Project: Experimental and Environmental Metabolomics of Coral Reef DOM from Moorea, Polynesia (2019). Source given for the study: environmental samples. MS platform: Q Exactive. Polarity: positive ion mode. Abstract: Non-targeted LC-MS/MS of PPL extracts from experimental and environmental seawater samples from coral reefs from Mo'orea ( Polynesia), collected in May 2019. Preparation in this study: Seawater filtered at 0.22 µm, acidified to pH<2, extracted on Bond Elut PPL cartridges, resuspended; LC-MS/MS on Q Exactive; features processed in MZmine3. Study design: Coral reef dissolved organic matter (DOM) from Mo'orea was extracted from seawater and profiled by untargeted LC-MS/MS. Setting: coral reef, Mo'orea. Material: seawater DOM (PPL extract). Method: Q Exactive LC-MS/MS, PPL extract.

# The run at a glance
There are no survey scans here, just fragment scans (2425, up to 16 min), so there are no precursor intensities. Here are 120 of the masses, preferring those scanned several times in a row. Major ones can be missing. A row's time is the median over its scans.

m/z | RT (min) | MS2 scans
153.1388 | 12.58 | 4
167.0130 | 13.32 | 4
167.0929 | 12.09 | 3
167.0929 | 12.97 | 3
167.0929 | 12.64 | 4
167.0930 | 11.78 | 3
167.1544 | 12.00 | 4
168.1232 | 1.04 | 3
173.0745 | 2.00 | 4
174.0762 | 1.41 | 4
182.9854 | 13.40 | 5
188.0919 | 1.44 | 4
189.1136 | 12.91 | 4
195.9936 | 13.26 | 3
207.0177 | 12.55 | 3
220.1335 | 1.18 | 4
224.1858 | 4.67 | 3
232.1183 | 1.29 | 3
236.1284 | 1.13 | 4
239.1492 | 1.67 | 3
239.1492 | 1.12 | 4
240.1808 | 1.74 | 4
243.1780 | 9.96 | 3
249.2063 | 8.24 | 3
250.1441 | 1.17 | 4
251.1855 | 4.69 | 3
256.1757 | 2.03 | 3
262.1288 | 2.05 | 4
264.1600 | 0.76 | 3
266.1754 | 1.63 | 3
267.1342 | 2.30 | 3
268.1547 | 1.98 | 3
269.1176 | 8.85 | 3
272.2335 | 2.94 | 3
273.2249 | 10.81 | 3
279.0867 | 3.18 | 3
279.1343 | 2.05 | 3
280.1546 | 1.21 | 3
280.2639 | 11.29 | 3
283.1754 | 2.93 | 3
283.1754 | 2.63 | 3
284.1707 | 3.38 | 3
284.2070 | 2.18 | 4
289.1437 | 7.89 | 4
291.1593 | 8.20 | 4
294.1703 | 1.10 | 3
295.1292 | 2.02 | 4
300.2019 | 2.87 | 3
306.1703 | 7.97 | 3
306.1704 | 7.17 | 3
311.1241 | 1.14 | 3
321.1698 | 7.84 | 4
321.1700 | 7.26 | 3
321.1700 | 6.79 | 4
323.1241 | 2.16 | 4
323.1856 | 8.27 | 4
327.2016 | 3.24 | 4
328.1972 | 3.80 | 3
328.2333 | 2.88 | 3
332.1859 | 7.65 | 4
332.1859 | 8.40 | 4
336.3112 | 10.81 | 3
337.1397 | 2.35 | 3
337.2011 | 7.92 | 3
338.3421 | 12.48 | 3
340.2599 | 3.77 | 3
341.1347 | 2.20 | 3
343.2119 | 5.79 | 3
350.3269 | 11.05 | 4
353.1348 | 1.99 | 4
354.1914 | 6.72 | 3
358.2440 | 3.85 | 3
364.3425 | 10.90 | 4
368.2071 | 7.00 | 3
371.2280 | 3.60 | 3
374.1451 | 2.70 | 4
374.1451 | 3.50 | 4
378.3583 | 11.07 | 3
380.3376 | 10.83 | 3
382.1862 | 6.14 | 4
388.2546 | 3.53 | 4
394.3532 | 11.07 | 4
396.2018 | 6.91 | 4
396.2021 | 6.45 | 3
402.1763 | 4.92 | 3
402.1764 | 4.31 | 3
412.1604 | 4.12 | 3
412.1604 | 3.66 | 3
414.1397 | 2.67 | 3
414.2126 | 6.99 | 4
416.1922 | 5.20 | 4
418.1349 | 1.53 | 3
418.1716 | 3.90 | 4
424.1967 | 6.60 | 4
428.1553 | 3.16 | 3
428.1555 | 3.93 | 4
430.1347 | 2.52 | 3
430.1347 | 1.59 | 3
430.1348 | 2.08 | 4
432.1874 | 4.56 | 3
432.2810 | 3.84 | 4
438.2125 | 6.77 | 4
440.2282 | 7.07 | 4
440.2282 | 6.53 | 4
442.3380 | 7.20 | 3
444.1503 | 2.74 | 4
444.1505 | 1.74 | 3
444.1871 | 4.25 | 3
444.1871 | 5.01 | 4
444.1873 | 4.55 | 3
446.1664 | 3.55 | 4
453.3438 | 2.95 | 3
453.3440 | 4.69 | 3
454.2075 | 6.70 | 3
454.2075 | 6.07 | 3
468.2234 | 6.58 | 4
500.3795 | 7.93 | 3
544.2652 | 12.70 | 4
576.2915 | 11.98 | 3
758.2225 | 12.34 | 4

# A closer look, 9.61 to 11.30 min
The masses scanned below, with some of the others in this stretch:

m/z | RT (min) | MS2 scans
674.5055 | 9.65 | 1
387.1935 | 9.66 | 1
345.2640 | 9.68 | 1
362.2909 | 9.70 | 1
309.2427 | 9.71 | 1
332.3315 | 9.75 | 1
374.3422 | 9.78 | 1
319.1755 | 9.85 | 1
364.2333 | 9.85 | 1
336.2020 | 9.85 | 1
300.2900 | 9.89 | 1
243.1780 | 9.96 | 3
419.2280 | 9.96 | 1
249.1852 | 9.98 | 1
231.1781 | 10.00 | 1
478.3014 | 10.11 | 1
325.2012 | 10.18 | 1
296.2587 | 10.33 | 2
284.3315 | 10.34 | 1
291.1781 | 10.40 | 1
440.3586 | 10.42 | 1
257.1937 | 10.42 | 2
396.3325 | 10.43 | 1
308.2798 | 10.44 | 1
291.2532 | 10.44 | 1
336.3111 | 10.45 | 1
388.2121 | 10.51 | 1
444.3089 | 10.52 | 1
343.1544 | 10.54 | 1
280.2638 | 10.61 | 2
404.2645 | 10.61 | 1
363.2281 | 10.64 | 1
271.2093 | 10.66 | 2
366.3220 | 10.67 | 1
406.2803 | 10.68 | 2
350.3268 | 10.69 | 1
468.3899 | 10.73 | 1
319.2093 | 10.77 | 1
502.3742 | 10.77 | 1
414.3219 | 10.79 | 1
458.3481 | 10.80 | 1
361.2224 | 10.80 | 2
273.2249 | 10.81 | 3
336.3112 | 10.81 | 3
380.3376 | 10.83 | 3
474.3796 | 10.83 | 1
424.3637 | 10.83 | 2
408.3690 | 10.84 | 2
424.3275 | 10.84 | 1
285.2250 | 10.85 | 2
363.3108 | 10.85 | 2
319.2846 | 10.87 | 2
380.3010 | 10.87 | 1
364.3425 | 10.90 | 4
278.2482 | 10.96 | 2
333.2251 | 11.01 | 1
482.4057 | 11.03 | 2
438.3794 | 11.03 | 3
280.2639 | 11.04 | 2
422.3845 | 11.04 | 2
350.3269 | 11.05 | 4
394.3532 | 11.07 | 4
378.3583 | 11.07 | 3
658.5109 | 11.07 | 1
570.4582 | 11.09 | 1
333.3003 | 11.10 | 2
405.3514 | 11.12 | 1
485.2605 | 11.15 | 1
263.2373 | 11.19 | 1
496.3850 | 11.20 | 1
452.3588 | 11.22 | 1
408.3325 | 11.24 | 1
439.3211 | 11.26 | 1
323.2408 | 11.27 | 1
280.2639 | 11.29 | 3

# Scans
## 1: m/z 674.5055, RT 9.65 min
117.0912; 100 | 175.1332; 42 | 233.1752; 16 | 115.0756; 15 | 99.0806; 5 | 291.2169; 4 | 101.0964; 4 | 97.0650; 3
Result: [M+NH4]+ of C33H68O12, probably PPG (11), CC(O)COC(C)COC(C)COC(C)COC(C)COC(C)COC(C)COC(C)COC(C)COC(C)COC(C)CO. Estimated probability 0.71. Class: Organooxygen compounds.
Peaks:
- 233.1752 C12H25O4+
- 175.1332 C9H19O3+
- 117.0912 C6H13O2+
- 115.0756 C6H11O2+
- 99.0806 C6H11O+
Possible structures for C33H68O12 [M+NH4]+ (probability):
- PPG (11), CC(O)COC(C)COC(C)COC(C)COC(C)COC(C)COC(C)COC(C)COC(C)COC(C)COC(C)CO 71%
- none of these 29%

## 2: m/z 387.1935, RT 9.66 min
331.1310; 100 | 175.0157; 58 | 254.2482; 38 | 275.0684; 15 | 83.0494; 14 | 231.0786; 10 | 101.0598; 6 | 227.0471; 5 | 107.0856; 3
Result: Likely formula C21H26N2O5 ([M+H]+, ion C21H27N2O5+).

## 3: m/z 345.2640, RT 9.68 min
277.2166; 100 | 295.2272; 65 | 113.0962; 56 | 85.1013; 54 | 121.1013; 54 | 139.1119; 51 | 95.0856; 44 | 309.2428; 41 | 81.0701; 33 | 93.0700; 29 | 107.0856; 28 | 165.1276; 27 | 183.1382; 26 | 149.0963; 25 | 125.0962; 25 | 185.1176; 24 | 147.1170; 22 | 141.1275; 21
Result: A weak lead: FA 18:1;O3 methyl ester, C19H36O5, [M+H]+. Estimated probability 0.54.
Peaks:
- 309.2428 C19H33O3+ loss of 2 H2O
- 295.2272 C18H31O3+
- 277.2166 C18H29O2+
- 185.1176 C10H17O3+
- 183.1382 C11H19O2+
- 165.1276 C11H17O+
- 149.0963 C10H13O+
- 147.1170 C11H15+
- 141.1275 C9H17O+
- 139.1119 C9H15O+
- 125.0962 C8H13O+
- 121.1013 C9H13+
- 113.0962 C7H13O+
- 107.0856 C8H11+
- 95.0856 C7H11+
- 93.0700 C7H9+
- 85.1013 C6H13+
- 81.0701 C6H9+

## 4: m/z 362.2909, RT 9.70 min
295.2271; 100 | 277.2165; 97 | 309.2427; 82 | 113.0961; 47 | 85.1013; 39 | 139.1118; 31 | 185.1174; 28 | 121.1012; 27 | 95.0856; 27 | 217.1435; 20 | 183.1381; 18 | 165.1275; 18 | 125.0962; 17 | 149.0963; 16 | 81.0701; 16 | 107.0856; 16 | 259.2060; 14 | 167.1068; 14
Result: Comes out with scan 3, and together they fit one molecule, C19H36O5, as [M+H]+ there and [M+NH4]+ here. Without that clue: Candidate ion formulas, none certain: C19H40NO5+, score 0.83. Assuming C19H40NO5+: peaks explained: 309.2427 C19H33O3+, 295.2271 C18H31O3+, 277.2165 C18H29O2+, 259.2060 C18H27O+, 217.1435 C11H21O4+, 185.1174 C10H17O3+, 183.1381 C11H19O2+, 167.1068 C10H15O2+, 165.1275 C11H17O+, 149.0963 C10H13O+, 139.1118 C9H15O+, 125.0962 C8H13O+, 121.1012 C9H13+, 113.0961 C7H13O+, 107.0856 C8H11+, 95.0856 C7H11+, 85.1013 C6H13+, 81.0701 C6H9+.

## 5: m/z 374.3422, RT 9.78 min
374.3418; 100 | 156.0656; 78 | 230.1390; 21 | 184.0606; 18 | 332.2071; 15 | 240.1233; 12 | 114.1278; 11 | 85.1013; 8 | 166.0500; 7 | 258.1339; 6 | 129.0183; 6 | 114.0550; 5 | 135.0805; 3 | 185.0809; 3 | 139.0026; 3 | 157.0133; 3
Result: The ion is C25H44NO+. This scan alone may not settle the call. Much of the strong signal is not assigned to this ion.

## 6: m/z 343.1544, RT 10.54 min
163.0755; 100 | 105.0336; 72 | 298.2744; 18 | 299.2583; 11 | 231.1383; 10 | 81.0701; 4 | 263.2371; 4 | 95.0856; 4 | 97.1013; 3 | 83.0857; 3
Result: The ion is C20H23O5+. Estimated probability 0.99. Class: Benzene and substituted derivatives.
Peaks:
- 231.1383 C15H19O2+
- 163.0755 C10H11O2+
- 105.0336 C7H5O+
- 81.0701 C6H9+

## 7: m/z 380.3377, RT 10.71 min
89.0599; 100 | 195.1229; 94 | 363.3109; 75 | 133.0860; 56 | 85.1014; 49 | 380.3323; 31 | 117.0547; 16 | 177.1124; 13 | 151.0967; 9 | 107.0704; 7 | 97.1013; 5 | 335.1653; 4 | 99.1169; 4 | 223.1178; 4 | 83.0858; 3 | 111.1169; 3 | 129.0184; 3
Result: [M+NH4]+ of C20H42O5; probably 3,6,9,12-Tetraoxatetracosan-1-ol, CCCCCCCCCCCCOCCOCCOCCOCCO or a near isomer. Estimated probability 0.83. Class: Organooxygen compounds.
Peaks:
- 363.3109 C20H43O5+ loss of NH3
- 195.1229 C8H19O5+
- 151.0967 C6H15O4+
- 117.0547 C5H9O3+
- 107.0704 C4H11O3+
- 97.1013 C7H13+
- 85.1014 C6H13+

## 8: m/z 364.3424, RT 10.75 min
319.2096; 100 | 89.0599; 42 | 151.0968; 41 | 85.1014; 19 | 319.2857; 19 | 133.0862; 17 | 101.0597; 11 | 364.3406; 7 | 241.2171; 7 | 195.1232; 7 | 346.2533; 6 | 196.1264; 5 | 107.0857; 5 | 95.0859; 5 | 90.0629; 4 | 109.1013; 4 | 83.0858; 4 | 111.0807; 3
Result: Ion formula probably C20H46NO4+. Estimated probability 0.79.
Peaks:
- 364.3406 C20H46NO4+ (precursor)
- 319.2857 C18H39O4+ loss of C2H7N
- 151.0968 C6H15O4+
- 109.1013 C8H13+
- 107.0857 C8H11+
- 101.0597 C5H9O2+
- 95.0859 C7H11+
- 85.1014 C6H13+

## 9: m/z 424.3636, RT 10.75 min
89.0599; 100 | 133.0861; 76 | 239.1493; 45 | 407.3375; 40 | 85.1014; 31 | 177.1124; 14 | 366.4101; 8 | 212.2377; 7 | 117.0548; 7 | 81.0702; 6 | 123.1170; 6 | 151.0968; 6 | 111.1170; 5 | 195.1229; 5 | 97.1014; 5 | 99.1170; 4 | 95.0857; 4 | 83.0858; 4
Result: [M+NH4]+ of C22H46O6; probably Laureth-5, CCCCCCCCCCCCOCCOCCOCCOCCOCCO or a near isomer. Estimated probability 0.81. Class: Organooxygen compounds.
Peaks:
- 407.3375 C22H47O6+ loss of NH3
- 239.1493 C10H23O6+
- 212.2377 C14H30N+
- 195.1229 C8H19O5+
- 151.0968 C6H15O4+
- 123.1170 C9H15+
- 117.0548 C5H9O3+
- 111.1170 C8H15+
- 99.1170 C7H15+
- 97.1014 C7H13+
- 95.0857 C7H11+
- 85.1014 C6H13+
- 81.0702 C6H9+

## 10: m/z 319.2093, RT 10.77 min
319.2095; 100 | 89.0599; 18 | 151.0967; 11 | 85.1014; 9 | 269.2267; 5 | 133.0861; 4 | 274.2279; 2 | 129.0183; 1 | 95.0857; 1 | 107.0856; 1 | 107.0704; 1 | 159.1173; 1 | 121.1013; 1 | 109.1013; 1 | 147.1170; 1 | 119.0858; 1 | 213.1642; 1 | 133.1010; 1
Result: Low-mass fragments fit 159.1173 C12H15+, 151.0967 C6H15O4+, 147.1170 C11H15+, 133.1010 C10H13+, 121.1013 C9H13+, 119.0858 C9H11+, 109.1013 C8H13+, 107.0856 C8H11+, 107.0704 C4H11O3+, 95.0857 C7H11+, 89.0599 C4H9O2+, 85.1014 C6H13+. Possible markers: 89.0599 (polyethylene glycol unit).

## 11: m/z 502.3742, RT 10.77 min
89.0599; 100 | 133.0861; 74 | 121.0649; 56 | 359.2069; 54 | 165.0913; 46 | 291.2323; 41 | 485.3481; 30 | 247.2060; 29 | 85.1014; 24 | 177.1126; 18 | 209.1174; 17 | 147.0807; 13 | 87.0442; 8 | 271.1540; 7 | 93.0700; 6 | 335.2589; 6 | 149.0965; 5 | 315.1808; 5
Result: Likely formula C27H48O7 ([M+NH4]+, ion C27H52NO7+). Estimated probability 1.00. Class: Benzene and substituted derivatives.
Peaks:
- 485.3481 C27H49O7+ loss of NH3
- 359.2069 C18H31O7+
- 315.1808 C16H27O6+
- 271.1540 C14H23O5+
- 247.2060 C17H27O+
- 209.1174 C12H17O3+
- 165.0913 C10H13O2+
- 149.0965 C10H13O+
- 147.0807 C10H11O+
- 121.0649 C8H9O+
- 93.0700 C7H9+
- 87.0442 C4H7O2+
- 85.1014 C6H13+
Possible structures for C27H48O7 [M+NH4]+ (probability):
- CCCCCCC(C)(C)c1ccc(OCCOCCOCCOCCOCCOCCO)cc1 21%
- CCCCCCCCCc1ccc(OCCOCCOCCOCCOCCOCCO)cc1 14%
- none of these 65%

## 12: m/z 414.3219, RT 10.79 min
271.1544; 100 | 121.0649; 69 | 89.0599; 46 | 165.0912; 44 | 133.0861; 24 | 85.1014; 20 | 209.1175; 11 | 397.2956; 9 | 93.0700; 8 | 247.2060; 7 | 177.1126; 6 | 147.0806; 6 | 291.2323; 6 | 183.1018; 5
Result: Likely formula C23H40O5 ([M+NH4]+, ion C23H44NO5+). Estimated probability 1.00.
Peaks:
- 397.2956 C23H41O5+ loss of NH3
- 271.1544 C14H23O5+
- 209.1175 C12H17O3+
- 183.1018 C10H15O3+
- 165.0912 C10H13O2+
- 147.0806 C10H11O+
- 121.0649 C8H9O+
- 93.0700 C7H9+
- 85.1014 C6H13+

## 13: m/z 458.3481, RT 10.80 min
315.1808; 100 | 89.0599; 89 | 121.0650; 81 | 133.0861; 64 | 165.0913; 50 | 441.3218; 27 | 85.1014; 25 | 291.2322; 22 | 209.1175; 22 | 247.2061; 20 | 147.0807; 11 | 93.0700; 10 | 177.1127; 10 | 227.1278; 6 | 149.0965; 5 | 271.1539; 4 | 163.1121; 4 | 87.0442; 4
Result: Likely formula C25H44O6 ([M+NH4]+, ion C25H48NO6+). Estimated probability 1.00. Class: Benzene and substituted derivatives.
Peaks:
- 441.3218 C25H45O6+ loss of NH3
- 315.1808 C16H27O6+
- 271.1539 C14H23O5+
- 247.2061 C17H27O+
- 227.1278 C12H19O4+
- 209.1175 C12H17O3+
- 165.0913 C10H13O2+
- 163.1121 C11H15O+
- 149.0965 C10H13O+
- 147.0807 C10H11O+
- 121.0650 C8H9O+
- 93.0700 C7H9+
- 85.1014 C6H13+
Possible structures for C25H44O6 [M+NH4]+ (probability):
- CCCCCCC(C)(C)c1ccc(OCCOCCOCCOCCOCCO)cc1 28%
- CCCCCCCCCc1ccc(OCCOCCOCCOCCOCCO)cc1 14%
- none of these 58%

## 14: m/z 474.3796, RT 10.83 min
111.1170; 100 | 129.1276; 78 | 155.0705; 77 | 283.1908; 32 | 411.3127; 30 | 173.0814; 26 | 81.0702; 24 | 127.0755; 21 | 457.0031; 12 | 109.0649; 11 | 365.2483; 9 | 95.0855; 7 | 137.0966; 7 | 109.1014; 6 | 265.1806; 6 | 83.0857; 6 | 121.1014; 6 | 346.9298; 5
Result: Likely formula C26H48O6 ([M+NH4]+, ion C26H52NO6+). Estimated probability 0.82.
Peaks:
- 173.0814 C8H13O4+
- 155.0705 C8H11O3+
- 137.0966 C9H13O+
- 129.1276 C8H17O+
- 127.0755 C7H11O2+
- 121.1014 C9H13+
- 111.1170 C8H15+
- 109.1014 C8H13+
- 109.0649 C7H9O+
- 95.0855 C7H11+
- 83.0857 C6H11+
- 81.0702 C6H9+

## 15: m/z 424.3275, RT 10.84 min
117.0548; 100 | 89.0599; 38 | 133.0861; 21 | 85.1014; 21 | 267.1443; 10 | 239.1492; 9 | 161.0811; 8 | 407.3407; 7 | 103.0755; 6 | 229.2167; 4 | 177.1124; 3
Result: [M+NH4]+ of C21H42O7; probably CCCCCCCCCCOCCOCCOCCOCCOCC(=O)OC or a near isomer. Estimated probability 0.73. Class: Carboxylic acids and derivatives.
Peaks:
- 267.1443 C11H23O7+
- 239.1492 C10H23O6+
- 161.0811 C7H13O4+
- 133.0861 C6H13O3+
- 117.0548 C5H9O3+
- 103.0755 C5H11O2+
- 89.0599 C4H9O2+
- 85.1014 C6H13+

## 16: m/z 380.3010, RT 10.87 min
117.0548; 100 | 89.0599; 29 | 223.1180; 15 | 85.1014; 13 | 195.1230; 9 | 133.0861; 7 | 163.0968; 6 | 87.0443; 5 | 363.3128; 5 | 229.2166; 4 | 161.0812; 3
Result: Likely formula C19H38O6 ([M+NH4]+, ion C19H42NO6+). Estimated probability 0.99.
Peaks:
- 229.2166 C14H29O2+
- 223.1180 C9H19O6+
- 195.1230 C8H19O5+
- 163.0968 C7H15O4+
- 133.0861 C6H13O3+
- 117.0548 C5H9O3+
- 89.0599 C4H9O2+
- 87.0443 C4H7O2+
- 85.1014 C6H13+
Possible structures for C19H38O6 [M+NH4]+ (probability):
- methyl 2-[2-[2-(2-decoxyethoxy)ethoxy]ethoxy]acetate, CCCCCCCCCCOCCOCCOCCOCC(=O)OC 46%
- none of these 54%

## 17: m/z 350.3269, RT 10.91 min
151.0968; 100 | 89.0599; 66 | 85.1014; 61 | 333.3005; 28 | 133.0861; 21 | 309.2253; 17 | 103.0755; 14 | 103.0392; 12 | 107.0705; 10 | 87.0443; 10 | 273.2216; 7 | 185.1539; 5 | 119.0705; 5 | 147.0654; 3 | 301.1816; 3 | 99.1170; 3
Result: [M+NH4]+ of C19H40O4; a weak lead is 2-[2-(2-tridecoxyethoxy)ethoxy]ethanol, CCCCCCCCCCCCCOCCOCCOCCO or something close to it. Estimated probability 0.55. Class: Organooxygen compounds.
Peaks:
- 333.3005 C19H41O4+ loss of NH3
- 185.1539 C11H21O2+
- 151.0968 C6H15O4+
- 119.0705 C5H11O3+
- 107.0705 C4H11O3+
- 103.0755 C5H11O2+
- 103.0392 C4H7O3+
- 87.0443 C4H7O2+
- 85.1014 C6H13+

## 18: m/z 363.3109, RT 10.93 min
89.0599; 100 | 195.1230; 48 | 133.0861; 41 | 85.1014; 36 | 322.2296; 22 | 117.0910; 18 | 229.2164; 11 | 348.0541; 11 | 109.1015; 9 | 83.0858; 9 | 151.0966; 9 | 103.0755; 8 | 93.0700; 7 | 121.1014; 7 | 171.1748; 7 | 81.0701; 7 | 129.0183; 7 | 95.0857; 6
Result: This mass peaks at the same time as that of scan 7, and together they fit one molecule, C20H42O5, as [M+NH4]+ there and [M+H]+ here. [M+H]+ of C20H42O5; a weak lead is 3,6,9,12-Tetraoxatetracosan-1-ol, CCCCCCCCCCCCOCCOCCOCCOCCO or something close to it. Estimated probability 0.56. Class: Organooxygen compounds.
Peaks:
- 229.2164 C14H29O2+
- 195.1230 C8H19O5+
- 171.1748 C11H23O+
- 151.0966 C6H15O4+
- 121.1014 C9H13+
- 117.0910 C6H13O2+
- 109.1015 C8H13+
- 103.0755 C5H11O2+
- 95.0857 C7H11+
- 93.0700 C7H9+
- 85.1014 C6H13+
- 83.0858 C6H11+
- 81.0701 C6H9+
Possible structures for C20H42O5 [M+H]+ (probability):
- 3,6,9,12-Tetraoxatetracosan-1-ol, CCCCCCCCCCCCOCCOCCOCCOCCO 29%
- 2-[2-[2-[2-(3-methylundecoxy)ethoxy]ethoxy]ethoxy]ethanol, CCCCCCCCC(C)CCOCCOCCOCCOCCO 3%
- none of these 68%

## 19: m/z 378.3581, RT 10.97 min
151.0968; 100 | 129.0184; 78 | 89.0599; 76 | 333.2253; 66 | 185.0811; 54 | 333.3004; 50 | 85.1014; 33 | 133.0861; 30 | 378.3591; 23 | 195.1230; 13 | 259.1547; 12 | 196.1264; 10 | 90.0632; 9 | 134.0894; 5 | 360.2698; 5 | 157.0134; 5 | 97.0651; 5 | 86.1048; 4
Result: [M+NH4]+ of C21H44O4; a weak lead is 2-[2-(2-pentadecoxyethoxy)ethoxy]ethanol, CCCCCCCCCCCCCCCOCCOCCOCCO or something close to it. Estimated probability 0.51.
Peaks:
- 378.3591 C21H48NO4+ (precursor)
- 333.3004 C19H41O4+ loss of C2H7N
- 151.0968 C6H15O4+
- 97.0651 C6H9O+
- 85.1014 C6H13+
Possible structures for C21H44O4 [M+NH4]+ (probability):
- 2-[2-(2-pentadecoxyethoxy)ethoxy]ethanol, CCCCCCCCCCCCCCCOCCOCCOCCO 19%
- none of these 81%

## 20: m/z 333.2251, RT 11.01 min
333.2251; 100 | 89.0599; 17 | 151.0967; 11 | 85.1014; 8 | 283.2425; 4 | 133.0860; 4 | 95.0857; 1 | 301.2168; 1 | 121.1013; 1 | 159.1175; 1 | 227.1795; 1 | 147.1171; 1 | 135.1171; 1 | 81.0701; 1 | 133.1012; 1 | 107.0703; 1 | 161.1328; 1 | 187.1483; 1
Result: Low-mass fragments fit 161.1328 C12H17+, 159.1175 C12H15+, 151.0967 C6H15O4+, 147.1171 C11H15+, 135.1171 C10H15+, 133.1012 C10H13+, 133.0860 C6H13O3+, 121.1013 C9H13+, 107.0703 C4H11O3+, 95.0857 C7H11+, 89.0599 C4H9O2+, 85.1014 C6H13+, 81.0701 C6H9+. Possible markers: 133.0860 (polyethylene glycol unit), 89.0599 (polyethylene glycol unit).

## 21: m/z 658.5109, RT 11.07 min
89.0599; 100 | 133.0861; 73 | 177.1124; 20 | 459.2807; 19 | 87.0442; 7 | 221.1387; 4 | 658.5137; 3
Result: Likely formula C33H68O11 ([M+NH4]+, ion C33H72NO11+). Estimated probability 0.78. Class: Organooxygen compounds.
Peaks:
- 658.5137 C33H72NO11+ (precursor)
- 459.2807 C20H43O11+
- 177.1124 C8H17O4+
- 133.0861 C6H13O3+
- 89.0599 C4H9O2+
- 87.0442 C4H7O2+
Possible structures for C33H68O11 [M+NH4]+ (probability):
- C13-Alcohol-10-ethoxylate, CCCCCCCCCCCCCOCCOCCOCCOCCOCCOCCOCCOCCOCCOCCO 23%
- CCCCCCCCCCCC(C)OCCOCCOCCOCCOCCOCCOCCOCCOCCOCCO 20%
- CC(C)CCCCCCCCCCOCCOCCOCCOCCOCCOCCOCCOCCOCCOCCO 5%
- none of these 52%

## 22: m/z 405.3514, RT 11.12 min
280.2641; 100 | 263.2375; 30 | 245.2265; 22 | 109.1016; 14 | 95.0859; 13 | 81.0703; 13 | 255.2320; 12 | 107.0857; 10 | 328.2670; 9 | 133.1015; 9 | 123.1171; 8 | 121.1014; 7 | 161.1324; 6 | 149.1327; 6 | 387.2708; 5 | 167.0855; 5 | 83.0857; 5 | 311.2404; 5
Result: Low-mass fragments fit 161.1324 C12H17+, 149.1327 C11H17+, 133.1015 C10H13+, 123.1171 C9H15+, 121.1014 C9H13+, 109.1016 C8H13+, 107.0857 C8H11+, 95.0859 C7H11+, 81.0703 C6H9+.

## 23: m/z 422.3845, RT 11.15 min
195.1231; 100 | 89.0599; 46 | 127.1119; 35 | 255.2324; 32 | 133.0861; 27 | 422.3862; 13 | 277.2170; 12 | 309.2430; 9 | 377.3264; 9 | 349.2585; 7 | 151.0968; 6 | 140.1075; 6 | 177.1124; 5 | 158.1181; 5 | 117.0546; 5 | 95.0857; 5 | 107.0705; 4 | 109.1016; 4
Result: [M+NH4]+ of C23H48O5; a weak lead is 2-[2-[2-(2-pentadecoxyethoxy)ethoxy]ethoxy]ethanol, CCCCCCCCCCCCCCCOCCOCCOCCOCCO or something close to it. Estimated probability 0.51.
Peaks:
- 422.3862 C23H52NO5+ (precursor)
- 377.3264 C21H45O5+ loss of C2H7N
- 195.1231 C8H19O5+
- 158.1181 C8H16NO2+
- 151.0968 C6H15O4+
- 127.1119 C8H15O+
- 117.0546 C5H9O3+
- 109.1016 C8H13+
- 107.0705 C4H11O3+
- 95.0857 C7H11+

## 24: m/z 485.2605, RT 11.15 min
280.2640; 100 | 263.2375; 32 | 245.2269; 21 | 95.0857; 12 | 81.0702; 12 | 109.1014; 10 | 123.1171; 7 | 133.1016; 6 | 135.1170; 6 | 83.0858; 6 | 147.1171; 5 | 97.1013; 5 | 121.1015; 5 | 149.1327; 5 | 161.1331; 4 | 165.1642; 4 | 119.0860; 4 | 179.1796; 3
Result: Candidate ion formulas, none certain: C22H37N4O8+, score 0.13. Low-mass fragments fit 149.1327 C11H17+, 147.1171 C11H15+, 135.1170 C10H15+, 133.1016 C10H13+, 123.1171 C9H15+, 121.1015 C9H13+, 109.1014 C8H13+, 97.1013 C7H13+, 95.0857 C7H11+, 83.0858 C6H11+, 81.0702 C6H9+.

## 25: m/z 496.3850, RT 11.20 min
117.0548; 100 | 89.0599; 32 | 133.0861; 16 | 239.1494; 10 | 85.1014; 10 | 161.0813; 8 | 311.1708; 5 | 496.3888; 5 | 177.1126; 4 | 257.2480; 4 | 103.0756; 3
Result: [M+NH4]+ of C25H50O8; probably CCCCCCCCCCCCOCCOCCOCCOCCOCCOCC(=O)OC or a near isomer. Estimated probability 0.74. Class: Carboxylic acids and derivatives.
Peaks:
- 496.3888 C25H54NO8+ (precursor)
- 311.1708 C13H27O8+
- 257.2480 C16H33O2+
- 239.1494 C10H23O6+
- 177.1126 C8H17O4+
- 161.0813 C7H13O4+
- 133.0861 C6H13O3+
- 117.0548 C5H9O3+
- 89.0599 C4H9O2+
- 85.1014 C6H13+

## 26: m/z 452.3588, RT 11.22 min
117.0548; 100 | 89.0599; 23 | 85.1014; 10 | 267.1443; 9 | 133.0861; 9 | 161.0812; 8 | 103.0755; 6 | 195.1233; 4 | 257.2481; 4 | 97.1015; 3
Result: [M+NH4]+ of C23H46O7; a weak lead is CCCCCCCCCCCCOCCOCCOCCOCCOCC(=O)OC or something close to it. Estimated probability 0.61. Class: Carboxylic acids and derivatives.
Peaks:
- 267.1443 C11H23O7+
- 195.1233 C8H19O5+
- 161.0812 C7H13O4+
- 133.0861 C6H13O3+
- 117.0548 C5H9O3+
- 103.0755 C5H11O2+
- 89.0599 C4H9O2+
- 85.1014 C6H13+

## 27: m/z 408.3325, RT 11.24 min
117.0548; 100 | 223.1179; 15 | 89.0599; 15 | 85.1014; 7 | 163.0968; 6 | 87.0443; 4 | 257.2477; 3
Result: [M+NH4]+ of C21H42O6; probably methyl 2-[2-[2-(2-dodecoxyethoxy)ethoxy]ethoxy]acetate, CCCCCCCCCCCCOCCOCCOCCOCC(=O)OC or a near isomer. Estimated probability 0.73. Class: Carboxylic acids and derivatives.
Peaks:
- 223.1179 C9H19O6+
- 163.0968 C7H15O4+
- 117.0548 C5H9O3+
- 87.0443 C4H7O2+
- 85.1014 C6H13+

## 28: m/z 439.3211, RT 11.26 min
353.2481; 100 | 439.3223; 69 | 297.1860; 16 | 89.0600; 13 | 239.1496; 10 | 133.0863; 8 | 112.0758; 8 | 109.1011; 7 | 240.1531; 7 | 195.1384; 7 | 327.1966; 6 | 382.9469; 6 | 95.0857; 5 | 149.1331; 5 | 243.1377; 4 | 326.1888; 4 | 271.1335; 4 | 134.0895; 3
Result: The ion is C29H43O3+. Estimated probability 0.97.
Peaks:
- 439.3223 C29H43O3+ (precursor)
- 353.2481 C24H33O2+ loss of C5H10O
- 327.1966 C21H27O3+
- 297.1860 C20H25O2+
- 243.1377 C16H19O2+
- 195.1384 C12H19O2+
- 149.1331 C11H17+
- 109.1011 C8H13+
- 95.0857 C7H11+

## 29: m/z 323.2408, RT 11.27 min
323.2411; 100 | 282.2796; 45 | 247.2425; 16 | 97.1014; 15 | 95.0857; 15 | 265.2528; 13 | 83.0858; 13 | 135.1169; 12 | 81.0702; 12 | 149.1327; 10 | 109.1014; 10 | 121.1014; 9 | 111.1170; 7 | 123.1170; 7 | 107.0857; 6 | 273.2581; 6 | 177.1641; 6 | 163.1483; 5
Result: Low-mass fragments fit 163.1483 C12H19+, 149.1327 C11H17+, 135.1169 C10H15+, 123.1170 C9H15+, 121.1014 C9H13+, 111.1170 C8H15+, 109.1014 C8H13+, 107.0857 C8H11+, 97.1014 C7H13+, 95.0857 C7H11+, 83.0858 C6H11+, 81.0702 C6H9+.

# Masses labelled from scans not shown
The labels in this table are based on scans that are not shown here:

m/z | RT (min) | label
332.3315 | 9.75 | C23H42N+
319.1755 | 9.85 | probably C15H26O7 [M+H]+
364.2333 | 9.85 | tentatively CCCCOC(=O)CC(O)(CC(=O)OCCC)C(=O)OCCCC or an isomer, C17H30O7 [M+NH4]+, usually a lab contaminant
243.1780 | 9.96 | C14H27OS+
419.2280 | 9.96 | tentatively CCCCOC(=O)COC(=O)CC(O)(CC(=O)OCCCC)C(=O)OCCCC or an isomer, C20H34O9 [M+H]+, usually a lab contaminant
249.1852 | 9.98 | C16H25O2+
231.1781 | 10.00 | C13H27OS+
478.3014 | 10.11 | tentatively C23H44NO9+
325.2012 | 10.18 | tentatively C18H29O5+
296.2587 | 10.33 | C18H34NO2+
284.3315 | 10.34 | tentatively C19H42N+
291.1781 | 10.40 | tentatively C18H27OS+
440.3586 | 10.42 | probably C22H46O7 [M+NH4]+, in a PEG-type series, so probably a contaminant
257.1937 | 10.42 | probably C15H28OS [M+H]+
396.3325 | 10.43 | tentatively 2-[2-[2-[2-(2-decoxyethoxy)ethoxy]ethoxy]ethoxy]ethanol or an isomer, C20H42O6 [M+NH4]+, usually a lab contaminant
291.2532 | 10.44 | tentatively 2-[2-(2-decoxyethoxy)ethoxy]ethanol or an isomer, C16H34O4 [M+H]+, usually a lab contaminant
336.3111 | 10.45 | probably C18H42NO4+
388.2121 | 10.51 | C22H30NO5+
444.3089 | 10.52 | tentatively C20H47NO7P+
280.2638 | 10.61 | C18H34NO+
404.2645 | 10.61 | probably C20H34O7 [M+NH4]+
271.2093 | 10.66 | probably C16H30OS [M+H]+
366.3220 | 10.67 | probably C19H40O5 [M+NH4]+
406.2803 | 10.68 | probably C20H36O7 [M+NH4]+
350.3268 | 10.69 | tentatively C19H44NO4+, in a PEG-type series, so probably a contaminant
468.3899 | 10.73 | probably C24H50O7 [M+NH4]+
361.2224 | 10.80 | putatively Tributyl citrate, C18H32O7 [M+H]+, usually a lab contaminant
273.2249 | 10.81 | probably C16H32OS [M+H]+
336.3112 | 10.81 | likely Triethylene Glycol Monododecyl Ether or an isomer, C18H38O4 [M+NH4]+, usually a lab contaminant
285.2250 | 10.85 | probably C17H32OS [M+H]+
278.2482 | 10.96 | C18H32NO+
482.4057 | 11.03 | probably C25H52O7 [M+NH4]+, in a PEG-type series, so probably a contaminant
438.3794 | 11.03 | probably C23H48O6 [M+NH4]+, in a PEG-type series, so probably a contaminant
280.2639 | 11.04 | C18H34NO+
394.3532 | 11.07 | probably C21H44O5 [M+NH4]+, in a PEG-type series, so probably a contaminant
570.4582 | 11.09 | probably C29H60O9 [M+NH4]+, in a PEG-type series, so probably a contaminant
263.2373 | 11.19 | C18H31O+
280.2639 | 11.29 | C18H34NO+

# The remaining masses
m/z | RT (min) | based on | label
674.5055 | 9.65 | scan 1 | likely PPG (11), C33H68O12 [M+NH4]+, usually a lab contaminant
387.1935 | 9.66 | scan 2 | probably C21H26N2O5 [M+H]+
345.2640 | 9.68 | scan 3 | tentatively FA 18:1;O3 methyl ester, C19H36O5 [M+H]+
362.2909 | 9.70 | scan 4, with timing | probably [M+NH4]+ of the molecule that gives 345.2640 (tentatively FA 18:1;O3 methyl ester)
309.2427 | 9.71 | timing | probably [M+H-2H2O]+ of the molecule that gives 345.2640 (tentatively FA 18:1;O3 methyl ester)
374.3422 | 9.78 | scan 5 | probably C25H44NO+ (the spectrum may be mixed)
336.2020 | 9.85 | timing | probably [M+NH4]+ of the molecule that gives 319.1755 (C15H26O7)
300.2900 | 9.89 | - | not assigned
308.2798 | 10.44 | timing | probably [M+NH4]+ of the molecule that gives 291.2532 (tentatively 2-[2-(2-decoxyethoxy)ethoxy]ethanol or an isomer), usually a lab contaminant
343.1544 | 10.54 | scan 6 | C20H23O5+
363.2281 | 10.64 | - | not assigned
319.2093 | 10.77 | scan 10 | not assigned
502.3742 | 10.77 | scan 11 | probably C27H48O7 [M+NH4]+
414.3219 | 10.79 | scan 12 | probably C23H40O5 [M+NH4]+
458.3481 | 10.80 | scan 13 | probably C25H44O6 [M+NH4]+
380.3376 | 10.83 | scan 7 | likely 3,6,9,12-Tetraoxatetracosan-1-ol or an isomer, C20H42O5 [M+NH4]+, usually a lab contaminant
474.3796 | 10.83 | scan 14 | probably C26H48O6 [M+NH4]+
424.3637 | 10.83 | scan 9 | likely Laureth-5 or an isomer, C22H46O6 [M+NH4]+, usually a lab contaminant
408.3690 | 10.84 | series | likely an ethoxylated polymer, in a series with steps of C2H4O
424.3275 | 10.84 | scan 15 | likely CCCCCCCCCCOCCOCCOCCOCCOCC(=O)OC or an isomer, C21H42O7 [M+NH4]+, usually a lab contaminant
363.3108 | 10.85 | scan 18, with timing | probably [M+H]+ of the molecule that gives 380.3376 (likely 3,6,9,12-Tetraoxatetracosan-1-ol or an isomer), usually a lab contaminant
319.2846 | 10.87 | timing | probably [M+H]+ of the molecule that gives 336.3112 (likely Triethylene Glycol Monododecyl Ether or an isomer), usually a lab contaminant
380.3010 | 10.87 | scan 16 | probably C19H38O6 [M+NH4]+
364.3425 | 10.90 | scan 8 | tentatively C20H46NO4+, in a PEG-type series, so probably a contaminant
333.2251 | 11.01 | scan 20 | not assigned
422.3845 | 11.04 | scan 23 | tentatively 2-[2-[2-(2-pentadecoxyethoxy)ethoxy]ethoxy]ethanol or an isomer, C23H48O5 [M+NH4]+, usually a lab contaminant
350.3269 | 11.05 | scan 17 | tentatively 2-[2-(2-tridecoxyethoxy)ethoxy]ethanol or an isomer, C19H40O4 [M+NH4]+, usually a lab contaminant
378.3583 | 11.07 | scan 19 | tentatively 2-[2-(2-pentadecoxyethoxy)ethoxy]ethanol or an isomer, C21H44O4 [M+NH4]+, usually a lab contaminant
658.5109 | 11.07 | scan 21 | probably C33H68O11 [M+NH4]+
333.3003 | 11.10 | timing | probably [M+H]+ of the molecule that gives 350.3269 (tentatively 2-[2-(2-tridecoxyethoxy)ethoxy]ethanol or an isomer), usually a lab contaminant
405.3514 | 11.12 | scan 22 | not assigned
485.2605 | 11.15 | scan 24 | not assigned
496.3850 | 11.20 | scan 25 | likely CCCCCCCCCCCCOCCOCCOCCOCCOCCOCC(=O)OC or an isomer, C25H50O8 [M+NH4]+, usually a lab contaminant
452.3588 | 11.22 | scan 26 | tentatively CCCCCCCCCCCCOCCOCCOCCOCCOCC(=O)OC or an isomer, C23H46O7 [M+NH4]+, usually a lab contaminant
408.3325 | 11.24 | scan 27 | likely methyl 2-[2-[2-(2-dodecoxyethoxy)ethoxy]ethoxy]acetate or an isomer, C21H42O6 [M+NH4]+, usually a lab contaminant
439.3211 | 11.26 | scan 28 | C29H43O3+
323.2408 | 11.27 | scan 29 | not assigned

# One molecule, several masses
- At 9.68 min, 3 masses probably come from one molecule, tentatively FA 18:1;O3 methyl ester (C19H36O5): 345.2640 [M+H]+, 362.2909 [M+NH4]+ and 309.2427 [M+H-2H2O]+.
- At 9.85 min, 2 masses probably come from one molecule, C15H26O7: 319.1755 [M+H]+ and 336.2020 [M+NH4]+.
- At 10.44 min, 2 masses probably come from one molecule, tentatively 2-[2-(2-decoxyethoxy)ethoxy]ethanol or an isomer (C16H34O4), usually a lab contaminant: 291.2532 [M+H]+ and 308.2798 [M+NH4]+.
- At 10.81 min, 2 masses probably come from one molecule, likely Triethylene Glycol Monododecyl Ether or an isomer (C18H38O4), usually a lab contaminant: 336.3112 [M+NH4]+ and 319.2846 [M+H]+.
- At 10.83 min, 2 masses probably come from one molecule, likely 3,6,9,12-Tetraoxatetracosan-1-ol or an isomer (C20H42O5), usually a lab contaminant: 380.3376 [M+NH4]+ and 363.3108 [M+H]+.
- At 11.05 min, 2 masses probably come from one molecule, tentatively 2-[2-(2-tridecoxyethoxy)ethoxy]ethanol or an isomer (C19H40O4), usually a lab contaminant: 350.3269 [M+NH4]+ and 333.3003 [M+H]+.